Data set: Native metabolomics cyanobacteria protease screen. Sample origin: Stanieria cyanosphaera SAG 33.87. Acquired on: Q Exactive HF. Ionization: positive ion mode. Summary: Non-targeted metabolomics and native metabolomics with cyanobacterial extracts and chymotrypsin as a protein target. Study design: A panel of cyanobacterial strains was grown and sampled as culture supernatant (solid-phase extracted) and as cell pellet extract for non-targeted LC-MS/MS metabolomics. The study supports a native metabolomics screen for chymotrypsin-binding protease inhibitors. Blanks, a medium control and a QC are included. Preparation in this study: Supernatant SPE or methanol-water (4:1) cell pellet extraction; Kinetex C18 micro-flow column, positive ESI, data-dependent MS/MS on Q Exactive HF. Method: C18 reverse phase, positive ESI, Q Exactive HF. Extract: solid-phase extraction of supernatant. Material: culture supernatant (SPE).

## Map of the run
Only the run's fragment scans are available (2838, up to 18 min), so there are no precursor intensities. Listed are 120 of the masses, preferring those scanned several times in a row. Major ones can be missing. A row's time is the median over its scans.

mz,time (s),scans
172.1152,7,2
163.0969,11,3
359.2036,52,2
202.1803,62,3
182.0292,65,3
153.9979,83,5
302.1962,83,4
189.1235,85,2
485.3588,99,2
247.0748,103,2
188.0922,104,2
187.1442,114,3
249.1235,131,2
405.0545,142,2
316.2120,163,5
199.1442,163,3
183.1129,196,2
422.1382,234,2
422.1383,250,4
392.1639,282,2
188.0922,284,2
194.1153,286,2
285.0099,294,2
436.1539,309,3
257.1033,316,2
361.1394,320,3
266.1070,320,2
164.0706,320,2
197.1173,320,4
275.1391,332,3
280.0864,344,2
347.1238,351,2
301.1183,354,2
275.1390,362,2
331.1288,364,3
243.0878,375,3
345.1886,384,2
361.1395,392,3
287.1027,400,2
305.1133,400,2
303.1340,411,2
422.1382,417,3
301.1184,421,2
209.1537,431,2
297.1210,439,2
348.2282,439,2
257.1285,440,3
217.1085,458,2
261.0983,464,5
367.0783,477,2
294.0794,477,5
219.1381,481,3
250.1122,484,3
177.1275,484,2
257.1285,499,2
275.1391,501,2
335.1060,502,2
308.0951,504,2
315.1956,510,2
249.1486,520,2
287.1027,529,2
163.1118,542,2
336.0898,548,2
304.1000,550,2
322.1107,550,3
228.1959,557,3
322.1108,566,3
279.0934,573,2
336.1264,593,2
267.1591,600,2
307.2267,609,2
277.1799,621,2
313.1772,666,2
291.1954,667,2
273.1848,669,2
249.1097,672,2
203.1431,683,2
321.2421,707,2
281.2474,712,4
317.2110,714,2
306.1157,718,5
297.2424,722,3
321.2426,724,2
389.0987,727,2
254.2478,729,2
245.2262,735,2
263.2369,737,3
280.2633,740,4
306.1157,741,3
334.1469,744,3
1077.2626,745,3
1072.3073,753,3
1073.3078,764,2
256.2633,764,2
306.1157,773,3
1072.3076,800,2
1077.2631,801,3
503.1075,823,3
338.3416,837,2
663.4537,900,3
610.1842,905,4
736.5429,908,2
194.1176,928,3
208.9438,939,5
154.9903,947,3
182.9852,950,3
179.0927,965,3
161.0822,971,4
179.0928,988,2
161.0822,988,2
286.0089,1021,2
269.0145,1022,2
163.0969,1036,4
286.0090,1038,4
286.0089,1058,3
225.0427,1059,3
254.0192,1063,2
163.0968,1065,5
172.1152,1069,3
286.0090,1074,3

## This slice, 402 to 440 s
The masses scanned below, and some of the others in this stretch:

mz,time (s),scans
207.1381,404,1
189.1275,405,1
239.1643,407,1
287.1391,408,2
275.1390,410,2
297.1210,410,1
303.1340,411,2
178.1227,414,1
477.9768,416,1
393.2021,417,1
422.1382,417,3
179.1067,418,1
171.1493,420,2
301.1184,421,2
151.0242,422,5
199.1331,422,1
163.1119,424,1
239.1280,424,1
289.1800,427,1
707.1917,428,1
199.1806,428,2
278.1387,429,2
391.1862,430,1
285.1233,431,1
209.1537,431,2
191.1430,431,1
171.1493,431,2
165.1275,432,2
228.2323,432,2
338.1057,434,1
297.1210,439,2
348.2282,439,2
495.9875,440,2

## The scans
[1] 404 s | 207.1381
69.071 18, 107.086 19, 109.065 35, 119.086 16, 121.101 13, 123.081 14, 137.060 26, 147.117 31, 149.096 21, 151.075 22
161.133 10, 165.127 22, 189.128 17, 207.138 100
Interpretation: The ion is C13H19O2+.
Fragment ions: m/z 69.071 C5H9+; m/z 107.086 C8H11+; m/z 109.065 C7H9O+ (loss of C6H10O); m/z 119.086 C9H11+ (loss of C4H8O2); m/z 121.101 C9H13+ (loss of C4H6O2); m/z 123.081 C8H11O+ (loss of C5H8O); m/z 137.060 C8H9O2+ (loss of C5H10); m/z 147.117 C11H15+ (loss of C2H4O2); m/z 149.096 C10H13O+ (loss of C3H6O); m/z 151.075 C9H11O2+ (loss of C4H8); m/z 161.133 C12H17+ (loss of CH2O2); m/z 165.127 C11H17O+ (loss of C2H2O); m/z 189.128 C13H17O+ (loss of H2O); m/z 207.138 C13H19O2+ precursor

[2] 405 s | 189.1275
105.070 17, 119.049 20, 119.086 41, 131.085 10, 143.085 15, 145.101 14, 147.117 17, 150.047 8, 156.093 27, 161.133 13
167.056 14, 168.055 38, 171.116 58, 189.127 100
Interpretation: The ion is C13H17O+.
Fragment ions: m/z 105.070 C8H9+ (loss of C5H8O); m/z 119.049 C8H7O+ (loss of C5H10); m/z 119.086 C9H11+ (loss of C4H6O); m/z 131.085 C10H11+ (loss of C3H6O); m/z 143.085 C11H11+ (loss of C2H6O); m/z 145.101 C11H13+ (loss of C2H4O); m/z 147.117 C11H15+ (loss of C2H2O); m/z 156.093 C12H12+•; m/z 161.133 C12H17+ (loss of CO); m/z 171.116 C13H15+ (loss of H2O); m/z 189.127 C13H17O+ precursor

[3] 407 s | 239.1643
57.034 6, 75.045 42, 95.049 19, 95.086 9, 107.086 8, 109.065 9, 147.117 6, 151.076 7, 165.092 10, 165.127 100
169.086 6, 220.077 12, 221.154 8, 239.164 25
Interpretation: The ion is C14H23O3+.
Fragment ions: m/z 57.034 C3H5O+; m/z 75.045 C3H7O2+; m/z 95.049 C6H7O+; m/z 95.086 C7H11+; m/z 107.086 C8H11+; m/z 109.065 C7H9O+; m/z 147.117 C11H15+ (loss of C3H8O3); m/z 151.076 C9H11O2+ (loss of C5H12O); m/z 165.092 C10H13O2+ (loss of C4H10O); m/z 165.127 C11H17O+ (loss of C3H6O2); m/z 169.086 C9H13O3+ (loss of C5H10); m/z 221.154 C14H21O2+ (loss of H2O); m/z 239.164 C14H23O3+ precursor

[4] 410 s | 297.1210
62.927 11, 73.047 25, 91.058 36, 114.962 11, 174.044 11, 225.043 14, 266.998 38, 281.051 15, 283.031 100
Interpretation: The ion is C15H18N2NaO3+. Another ion of the same compound would help confirm this. Some main peaks are unassigned, so the spectrum may be mixed.

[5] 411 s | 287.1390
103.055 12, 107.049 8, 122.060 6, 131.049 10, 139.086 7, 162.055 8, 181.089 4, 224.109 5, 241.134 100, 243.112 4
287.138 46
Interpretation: Ion C16H19N2O3+, likely [M+H]+ of C16H18N2O3; structure open. Likely class: Carboxylic acids and derivatives.
Ranked candidates for C16H18N2O3 [M+H]+: COc1cccc(CNC(Cc2ccccc2)C(=O)O)n1, p=0.19; N#CC1(C(=O)NC(Cc2ccccc2)C(=O)O)CCCC1, p=0.04; something else, p=0.77
Fragment ions: m/z 103.055 C8H7+; m/z 107.049 C7H7O+; m/z 122.060 C7H8NO+; m/z 131.049 C9H7O+; m/z 139.086 C7H11N2O+; m/z 162.055 C9H8NO2+; m/z 241.134 C15H17N2O+ (loss of CH2O2); m/z 287.138 C16H19N2O3+ precursor

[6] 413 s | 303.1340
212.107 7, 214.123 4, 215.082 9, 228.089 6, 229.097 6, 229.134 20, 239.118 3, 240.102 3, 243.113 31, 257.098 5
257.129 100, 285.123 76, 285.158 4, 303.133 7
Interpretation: Ion C16H19N2O4+, likely [M+H]+ of C16H18N2O4; structure open.
Ranked candidates for C16H18N2O4 [M+H]+: C=CC1=C(C)C(=CC2=C(C)C(CCC(=O)O)C(=O)N2)NC1=O, p=0.22; C=CC1=C(C)C(=O)NC1=CC1=C(C)C(CCC(=O)O)C(=O)N1, p=0.22; something else, p=0.56
Fragment ions: m/z 212.107 C14H14NO+ (loss of C2H5NO3); m/z 214.123 C14H16NO+ (loss of C2H3NO3); m/z 215.082 C12H11N2O2+ (loss of C4H8O2); m/z 229.097 C13H13N2O2+ (loss of C3H6O2); m/z 229.134 C14H17N2O+ (loss of C2H2O3); m/z 243.113 C14H15N2O2+ (loss of C2H4O2); m/z 257.129 C15H17N2O2+ (loss of CH2O2); m/z 285.123 C16H17N2O3+ (loss of H2O); m/z 303.133 C16H19N2O4+ precursor

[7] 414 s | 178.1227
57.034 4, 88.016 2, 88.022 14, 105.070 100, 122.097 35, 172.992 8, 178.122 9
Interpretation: [M+H]+ of C11H15NO, probably N-Phenethylpropionamide, CCC(=O)NCCc1ccccc1. Likely class: Benzene and substituted derivatives.
Ranked candidates for C11H15NO [M+H]+: N-Phenethylpropionamide, CCC(=O)NCCc1ccccc1, p=0.76; something else, p=0.24
Fragment ions: m/z 105.070 C8H9+ (loss of C3H7NO); m/z 122.097 C8H12N+ (loss of C3H4O); m/z 178.122 C11H16NO+ precursor

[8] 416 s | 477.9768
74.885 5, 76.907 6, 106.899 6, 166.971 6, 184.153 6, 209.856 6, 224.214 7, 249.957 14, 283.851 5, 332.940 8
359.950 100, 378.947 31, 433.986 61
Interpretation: Likely inorganic or metal-containing ion.

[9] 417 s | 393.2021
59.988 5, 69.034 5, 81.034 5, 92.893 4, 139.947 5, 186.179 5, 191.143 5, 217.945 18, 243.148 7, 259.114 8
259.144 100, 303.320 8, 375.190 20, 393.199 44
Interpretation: Low-mass fragments fit 81.034 C5H5O+, 69.034 C4H5O+.

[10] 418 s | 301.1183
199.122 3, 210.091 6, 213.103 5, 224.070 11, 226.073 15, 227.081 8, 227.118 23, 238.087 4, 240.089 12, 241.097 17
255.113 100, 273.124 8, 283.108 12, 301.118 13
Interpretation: Ion C16H17N2O4+, likely [M+H]+ of C16H16N2O4; structure open.
Ranked candidates for C16H16N2O4 [M+H]+: C=CC1=C(C)C(=CC2=C(C)C(=CCC(=O)O)C(=O)N2)NC1=O (in silico), p=0.05; C=CC1=C(C)C(=O)NC1=CC1=C(C)C(=CCC(=O)O)C(=O)N1 (in silico), p=0.05; something else, p=0.90
Fragment ions: m/z 210.091 C14H12NO+ (loss of C2H5NO3); m/z 213.103 C13H13N2O+ (loss of C3H4O3); m/z 224.070 C14H10NO2+ (loss of C2H7NO2); m/z 227.118 C14H15N2O+ (loss of C2H2O3); m/z 241.097 C14H13N2O2+ (loss of C2H4O2); m/z 255.113 C15H15N2O2+ (loss of CH2O2); m/z 273.124 C15H17N2O3+ (loss of CO); m/z 283.108 C16H15N2O3+ (loss of H2O); m/z 301.118 C16H17N2O4+ precursor

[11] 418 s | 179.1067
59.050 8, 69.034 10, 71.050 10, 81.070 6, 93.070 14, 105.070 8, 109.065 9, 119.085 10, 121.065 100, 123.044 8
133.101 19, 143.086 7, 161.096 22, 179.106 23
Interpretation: The ion is C11H15O2+.
Fragment ions: m/z 59.050 C3H7O+; m/z 69.034 C4H5O+; m/z 71.050 C4H7O+; m/z 81.070 C6H9+ (loss of C5H6O2); m/z 93.070 C7H9+ (loss of C4H6O2); m/z 105.070 C8H9+ (loss of C3H6O2); m/z 109.065 C7H9O+ (loss of C4H6O); m/z 119.085 C9H11+ (loss of C2H4O2); m/z 121.065 C8H9O+ (loss of C3H6O); m/z 123.044 C7H7O2+ (loss of C4H8); m/z 133.101 C10H13+ (loss of CH2O2); m/z 143.086 C11H11+ (loss of 2 H2O); m/z 161.096 C11H13O+ (loss of H2O); m/z 179.106 C11H15O2+ precursor

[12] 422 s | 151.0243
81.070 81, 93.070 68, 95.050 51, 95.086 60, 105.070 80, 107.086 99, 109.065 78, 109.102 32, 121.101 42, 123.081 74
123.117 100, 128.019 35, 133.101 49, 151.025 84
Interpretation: Ion formula probably C4H7O6+. Possibly formed in the source. Some main peaks are unassigned, so the spectrum may be mixed.

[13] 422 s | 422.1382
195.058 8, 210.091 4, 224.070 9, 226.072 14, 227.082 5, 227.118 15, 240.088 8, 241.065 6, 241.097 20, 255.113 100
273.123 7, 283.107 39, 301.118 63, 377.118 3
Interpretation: The ion is C19H24N3O6S+. Likely class: Carboxylic acids and derivatives.
Fragment ions: m/z 195.058 C9H11N2OS+; m/z 226.072 C10H12NO5+; m/z 227.082 C13H11N2O2+; m/z 227.118 C14H15N2O+; m/z 241.097 C14H13N2O2+; m/z 255.113 C15H15N2O2+; m/z 273.123 C15H17N2O3+; m/z 283.107 C16H15N2O3+; m/z 301.118 C16H17N2O4+

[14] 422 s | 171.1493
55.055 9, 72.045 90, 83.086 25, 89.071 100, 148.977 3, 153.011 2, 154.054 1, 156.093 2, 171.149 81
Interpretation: Ion C9H19N2O+, likely [M+H]+ of C9H18N2O; structure open.
Ranked candidates for C9H18N2O [M+H]+: 3-Cyclohexyl-1,1-dimethylurea, CN(C)C(=O)NC1CCCCC1, p=0.28; something else, p=0.72
Fragment ions: m/z 55.055 C4H7+; m/z 72.045 C3H6NO+ (loss of C6H13N); m/z 83.086 C6H11+ (loss of C3H8N2O); m/z 89.071 C3H9N2O+ (loss of C6H10); m/z 171.149 C9H19N2O+ precursor

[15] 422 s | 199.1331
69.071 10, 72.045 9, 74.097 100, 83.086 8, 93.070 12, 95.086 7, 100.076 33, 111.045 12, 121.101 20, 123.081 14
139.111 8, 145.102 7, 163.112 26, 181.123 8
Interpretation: Ion C11H19O3+, likely [M+H]+ of C11H18O3; structure open. Some main peaks are unassigned, so the spectrum may be mixed.

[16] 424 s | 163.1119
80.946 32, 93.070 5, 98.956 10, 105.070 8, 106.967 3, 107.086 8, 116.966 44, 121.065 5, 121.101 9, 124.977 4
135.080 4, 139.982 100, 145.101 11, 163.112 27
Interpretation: Ion formula probably C11H15O+. Some main peaks are unassigned, so the spectrum may be mixed.

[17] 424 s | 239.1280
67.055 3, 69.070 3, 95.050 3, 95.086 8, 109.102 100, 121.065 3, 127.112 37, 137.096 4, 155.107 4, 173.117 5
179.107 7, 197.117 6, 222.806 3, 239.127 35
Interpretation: The ion is C13H19O4+.
Fragment ions: m/z 95.086 C7H11+; m/z 109.102 C8H13+; m/z 127.112 C8H15O+; m/z 137.096 C9H13O+; m/z 173.117 C9H17O3+ (loss of C4H2O); m/z 179.107 C11H15O2+ (loss of C2H4O2); m/z 239.127 C13H19O4+ precursor

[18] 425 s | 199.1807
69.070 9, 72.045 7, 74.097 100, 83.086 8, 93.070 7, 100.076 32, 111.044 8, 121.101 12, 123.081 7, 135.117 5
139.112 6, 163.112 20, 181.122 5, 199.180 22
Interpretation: Ion C11H23N2O+, likely [M+H]+ of C11H22N2O; structure open. Likely class: Organic carbonic acids and derivatives.
Ranked candidates for C11H22N2O [M+H]+: 3-cyclohexyl-1,1-diethylurea, CCN(CC)C(=O)NC1CCCCC1, p=0.20; something else, p=0.80
Fragment ions: m/z 69.070 C5H9+; m/z 72.045 C3H6NO+; m/z 74.097 C4H12N+; m/z 83.086 C6H11+; m/z 93.070 C7H9+; m/z 100.076 C5H10NO+ (loss of C6H13N); m/z 121.101 C9H13+; m/z 135.117 C10H15+; m/z 139.112 C9H15O+ (loss of C2H8N2); m/z 199.180 C11H23N2O+ precursor

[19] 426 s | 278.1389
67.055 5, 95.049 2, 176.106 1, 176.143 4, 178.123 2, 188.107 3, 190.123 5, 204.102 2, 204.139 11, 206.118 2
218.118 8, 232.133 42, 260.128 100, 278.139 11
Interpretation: Ion C15H20NO4+, likely [M+H]+ of C15H19NO4; structure open.
Ranked candidates for C15H19NO4 [M+H]+: Pinthunamide, CC(=CC(=O)CC12C(=O)OC3(C)CCC1CC32)C(N)=O, p=0.09; CC1=C(C)C2(OC1=O)C(=O)N(C)C1(CCCCC1)C2=O, p=0.05; CCC1=C(C)C(=CC2(O)OC(=O)C(C)=C2CC)NC1=O (in silico), p=0.04; something else, p=0.82
Fragment ions: m/z 67.055 C5H7+; m/z 190.123 C12H16NO+ (loss of C3H4O3); m/z 204.139 C13H18NO+ (loss of C2H2O3); m/z 218.118 C13H16NO2+ (loss of C2H4O2); m/z 232.133 C14H18NO2+ (loss of CH2O2); m/z 260.128 C15H18NO3+ (loss of H2O); m/z 278.139 C15H20NO4+ precursor

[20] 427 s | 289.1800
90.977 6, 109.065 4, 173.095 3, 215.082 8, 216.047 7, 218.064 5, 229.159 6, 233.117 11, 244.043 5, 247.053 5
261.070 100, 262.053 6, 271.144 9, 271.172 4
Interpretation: Ion formula probably C18H25O3+. Some main peaks are unassigned, so the spectrum may be mixed.

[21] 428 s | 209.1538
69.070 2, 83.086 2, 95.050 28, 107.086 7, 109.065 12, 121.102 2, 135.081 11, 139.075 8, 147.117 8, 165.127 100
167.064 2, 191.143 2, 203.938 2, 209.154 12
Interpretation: The ion is C13H21O2+.
Fragment ions: m/z 95.050 C6H7O+; m/z 107.086 C8H11+; m/z 109.065 C7H9O+; m/z 135.081 C9H11O+ (loss of C4H10O); m/z 139.075 C8H11O2+ (loss of C5H10); m/z 147.117 C11H15+ (loss of C2H6O2); m/z 165.127 C11H17O+ (loss of C2H4O); m/z 209.154 C13H21O2+ precursor

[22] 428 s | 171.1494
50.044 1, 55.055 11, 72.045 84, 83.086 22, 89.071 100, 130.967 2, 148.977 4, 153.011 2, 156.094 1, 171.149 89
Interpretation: Ion C9H19N2O+, likely [M+H]+ of C9H18N2O; structure open.
Ranked candidates for C9H18N2O [M+H]+: 3-Cyclohexyl-1,1-dimethylurea, CN(C)C(=O)NC1CCCCC1, p=0.28; something else, p=0.72
Fragment ions: m/z 55.055 C4H7+; m/z 72.045 C3H6NO+ (loss of C6H13N); m/z 83.086 C6H11+ (loss of C3H8N2O); m/z 89.071 C3H9N2O+ (loss of C6H10); m/z 171.149 C9H19N2O+ precursor

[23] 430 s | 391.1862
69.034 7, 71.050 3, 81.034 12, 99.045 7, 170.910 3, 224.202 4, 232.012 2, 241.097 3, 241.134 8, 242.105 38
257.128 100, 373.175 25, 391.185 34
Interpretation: Ion C20H27N2O6+, likely [M+H]+ of C20H26N2O6; structure open.
Fragment ions: m/z 69.034 C4H5O+; m/z 81.034 C5H5O+; m/z 99.045 C5H7O2+; m/z 241.134 C15H17N2O+; m/z 242.105 C14H14N2O2+•; m/z 257.128 C15H17N2O2+; m/z 391.185 C20H27N2O6+ precursor

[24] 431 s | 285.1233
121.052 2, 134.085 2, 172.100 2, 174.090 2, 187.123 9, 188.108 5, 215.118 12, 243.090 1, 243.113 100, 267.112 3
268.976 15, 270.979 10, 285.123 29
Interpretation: Ion C16H17N2O3+, likely [M+H]+ of C16H16N2O3; structure open.
Fragment ions: m/z 187.123 C12H15N2+ (loss of C4H2O3); m/z 188.108 C12H14NO+ (loss of C4H3NO2); m/z 215.118 C13H15N2O+ (loss of C3H2O2); m/z 243.113 C14H15N2O2+ (loss of C2H2O); m/z 285.123 C16H17N2O3+ precursor

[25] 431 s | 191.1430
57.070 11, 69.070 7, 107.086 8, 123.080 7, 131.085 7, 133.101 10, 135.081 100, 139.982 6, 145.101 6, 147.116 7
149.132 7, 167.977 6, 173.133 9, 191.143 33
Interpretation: The ion is C13H19O+.
Ranked candidates: 4-(2,6,6-trimethylcyclohex-2-en-1-ylidene)but-3-en-2-one, CC(=O)C=C=C1C(C)=CCCC1(C)C as [M+H]+, p=0.13; hydroxy-beta-ionone, CC(=O)C=CC1=C(C)CC(O)CC1(C)C as [M+H-H2O]+, p=0.06; something else, p=0.81
Fragment ions: m/z 57.070 C4H9+; m/z 69.070 C5H9+; m/z 107.086 C8H11+ (loss of C5H8O); m/z 123.080 C8H11O+ (loss of C5H8); m/z 131.085 C10H11+ (loss of C3H8O); m/z 133.101 C10H13+ (loss of C3H6O); m/z 135.081 C9H11O+ (loss of C4H8); m/z 145.101 C11H13+ (loss of C2H6O); m/z 147.116 C11H15+ (loss of C2H4O); m/z 149.132 C11H17+ (loss of C2H2O); m/z 173.133 C13H17+ (loss of H2O); m/z 191.143 C13H19O+ precursor

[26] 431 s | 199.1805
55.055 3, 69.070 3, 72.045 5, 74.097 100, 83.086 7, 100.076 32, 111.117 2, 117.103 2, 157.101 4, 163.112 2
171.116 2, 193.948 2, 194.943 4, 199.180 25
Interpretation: Ion C11H23N2O+, likely [M+H]+ of C11H22N2O; structure open. Likely class: Organic carbonic acids and derivatives.
Ranked candidates for C11H22N2O [M+H]+: 3-cyclohexyl-1,1-diethylurea, CCN(CC)C(=O)NC1CCCCC1, p=0.20; something else, p=0.80
Fragment ions: m/z 72.045 C3H6NO+; m/z 74.097 C4H12N+; m/z 83.086 C6H11+; m/z 100.076 C5H10NO+ (loss of C6H13N); m/z 199.180 C11H23N2O+ precursor

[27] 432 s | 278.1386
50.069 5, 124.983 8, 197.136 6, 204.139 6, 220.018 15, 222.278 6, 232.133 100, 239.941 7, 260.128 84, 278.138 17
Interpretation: The ion is C15H20NO4+.
Ranked candidates for C15H19NO4 [M+H]+: Hirsutuminoid C, CC1(C(=O)O)CC2CC3C(=O)C(N)=C(C=O)C3(C)C2C1, p=0.06; 2-(2-ethyl-7-methyl-3-oxo-1,4-benzoxazin-4-yl)butanoic acid, CCC1Oc2cc(C)ccc2N(C(CC)C(=O)O)C1=O, p=0.04; 2-(2-ethyl-6-methyl-3-oxo-1,4-benzoxazin-4-yl)butanoic acid, CCC1Oc2ccc(C)cc2N(C(CC)C(=O)O)C1=O, p=0.03; something else, p=0.87
Fragment ions: m/z 204.139 C13H18NO+ (loss of C2H2O3); m/z 232.133 C14H18NO2+ (loss of CH2O2); m/z 260.128 C15H18NO3+ (loss of H2O); m/z 278.138 C15H20NO4+ precursor

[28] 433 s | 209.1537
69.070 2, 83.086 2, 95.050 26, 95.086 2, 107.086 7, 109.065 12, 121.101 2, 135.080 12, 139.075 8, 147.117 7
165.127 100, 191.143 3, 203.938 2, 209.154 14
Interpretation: The ion is C13H21O2+.
Fragment ions: m/z 95.050 C6H7O+; m/z 107.086 C8H11+; m/z 109.065 C7H9O+; m/z 135.080 C9H11O+ (loss of C4H10O); m/z 139.075 C8H11O2+ (loss of C5H10); m/z 147.117 C11H15+ (loss of C2H6O2); m/z 165.127 C11H17O+ (loss of C2H4O); m/z 209.154 C13H21O2+ precursor

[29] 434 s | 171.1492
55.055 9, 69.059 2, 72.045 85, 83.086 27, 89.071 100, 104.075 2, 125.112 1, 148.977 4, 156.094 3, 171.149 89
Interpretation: Ion C9H19N2O+, likely [M+H]+ of C9H18N2O; structure open.
Ranked candidates for C9H18N2O [M+H]+: 3-Cyclohexyl-1,1-dimethylurea, CN(C)C(=O)NC1CCCCC1, p=0.28; something else, p=0.72
Fragment ions: m/z 55.055 C4H7+; m/z 72.045 C3H6NO+ (loss of C6H13N); m/z 83.086 C6H11+ (loss of C3H8N2O); m/z 89.071 C3H9N2O+ (loss of C6H10); m/z 171.149 C9H19N2O+ precursor

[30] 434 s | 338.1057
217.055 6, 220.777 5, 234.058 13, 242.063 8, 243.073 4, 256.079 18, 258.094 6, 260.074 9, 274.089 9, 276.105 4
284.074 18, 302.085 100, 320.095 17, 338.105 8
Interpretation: Ion formula probably C16H20NO5S+.
Fragment ions: m/z 234.058 C12H12NO2S+; m/z 258.094 C15H16NOS+ (loss of CH4O4); m/z 260.074 C14H14NO2S+ (loss of C2H6O3); m/z 302.085 C16H16NO3S+ (loss of 2 H2O); m/z 320.095 C16H18NO4S+ (loss of H2O); m/z 338.105 C16H20NO5S+ precursor

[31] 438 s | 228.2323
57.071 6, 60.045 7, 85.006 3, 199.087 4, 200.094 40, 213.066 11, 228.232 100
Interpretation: Ion formula probably C14H30NO+.

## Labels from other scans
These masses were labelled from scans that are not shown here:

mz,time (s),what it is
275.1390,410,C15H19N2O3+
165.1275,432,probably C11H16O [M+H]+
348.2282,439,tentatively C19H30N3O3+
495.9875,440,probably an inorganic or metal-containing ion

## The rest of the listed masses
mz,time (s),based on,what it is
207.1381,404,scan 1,C13H19O2+
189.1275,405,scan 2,C13H17O+
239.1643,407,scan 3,C14H23O3+
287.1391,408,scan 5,probably C16H18N2O3 [M+H]+
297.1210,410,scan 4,probably C15H18N2NaO3+ (the spectrum may be mixed)
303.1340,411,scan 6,probably C16H18N2O4 [M+H]+
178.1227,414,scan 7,"likely N-Phenethylpropionamide, C11H15NO [M+H]+"
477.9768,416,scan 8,probably an inorganic or metal-containing ion
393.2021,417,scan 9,unlabelled
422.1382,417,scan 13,C19H24N3O6S+
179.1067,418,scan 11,C11H15O2+
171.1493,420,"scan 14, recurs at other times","probably C9H18N2O [M+H]+ (perhaps background, or a peak's tail)"
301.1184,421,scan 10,probably C16H16N2O4 [M+H]+
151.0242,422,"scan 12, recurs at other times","tentatively C4H7O6+ (the spectrum may be mixed) (perhaps background, or a peak's tail)"
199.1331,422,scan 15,probably C11H18O3 [M+H]+ (the spectrum may be mixed)
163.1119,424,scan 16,tentatively C11H15O+ (the spectrum may be mixed)
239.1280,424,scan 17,C13H19O4+
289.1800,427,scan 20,tentatively C18H25O3+ (the spectrum may be mixed)
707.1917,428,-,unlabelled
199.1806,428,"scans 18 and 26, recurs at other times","probably C11H22N2O [M+H]+ (perhaps background, or a peak's tail)"
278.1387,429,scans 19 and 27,probably C15H19NO4 [M+H]+
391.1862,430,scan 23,probably C20H26N2O6 [M+H]+
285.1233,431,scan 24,probably C16H16N2O3 [M+H]+
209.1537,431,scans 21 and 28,C13H21O2+
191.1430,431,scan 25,C13H19O+
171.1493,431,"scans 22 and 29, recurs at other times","probably C9H18N2O [M+H]+ (perhaps background, or a peak's tail)"
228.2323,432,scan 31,tentatively C14H30NO+
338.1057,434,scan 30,tentatively C16H20NO5S+
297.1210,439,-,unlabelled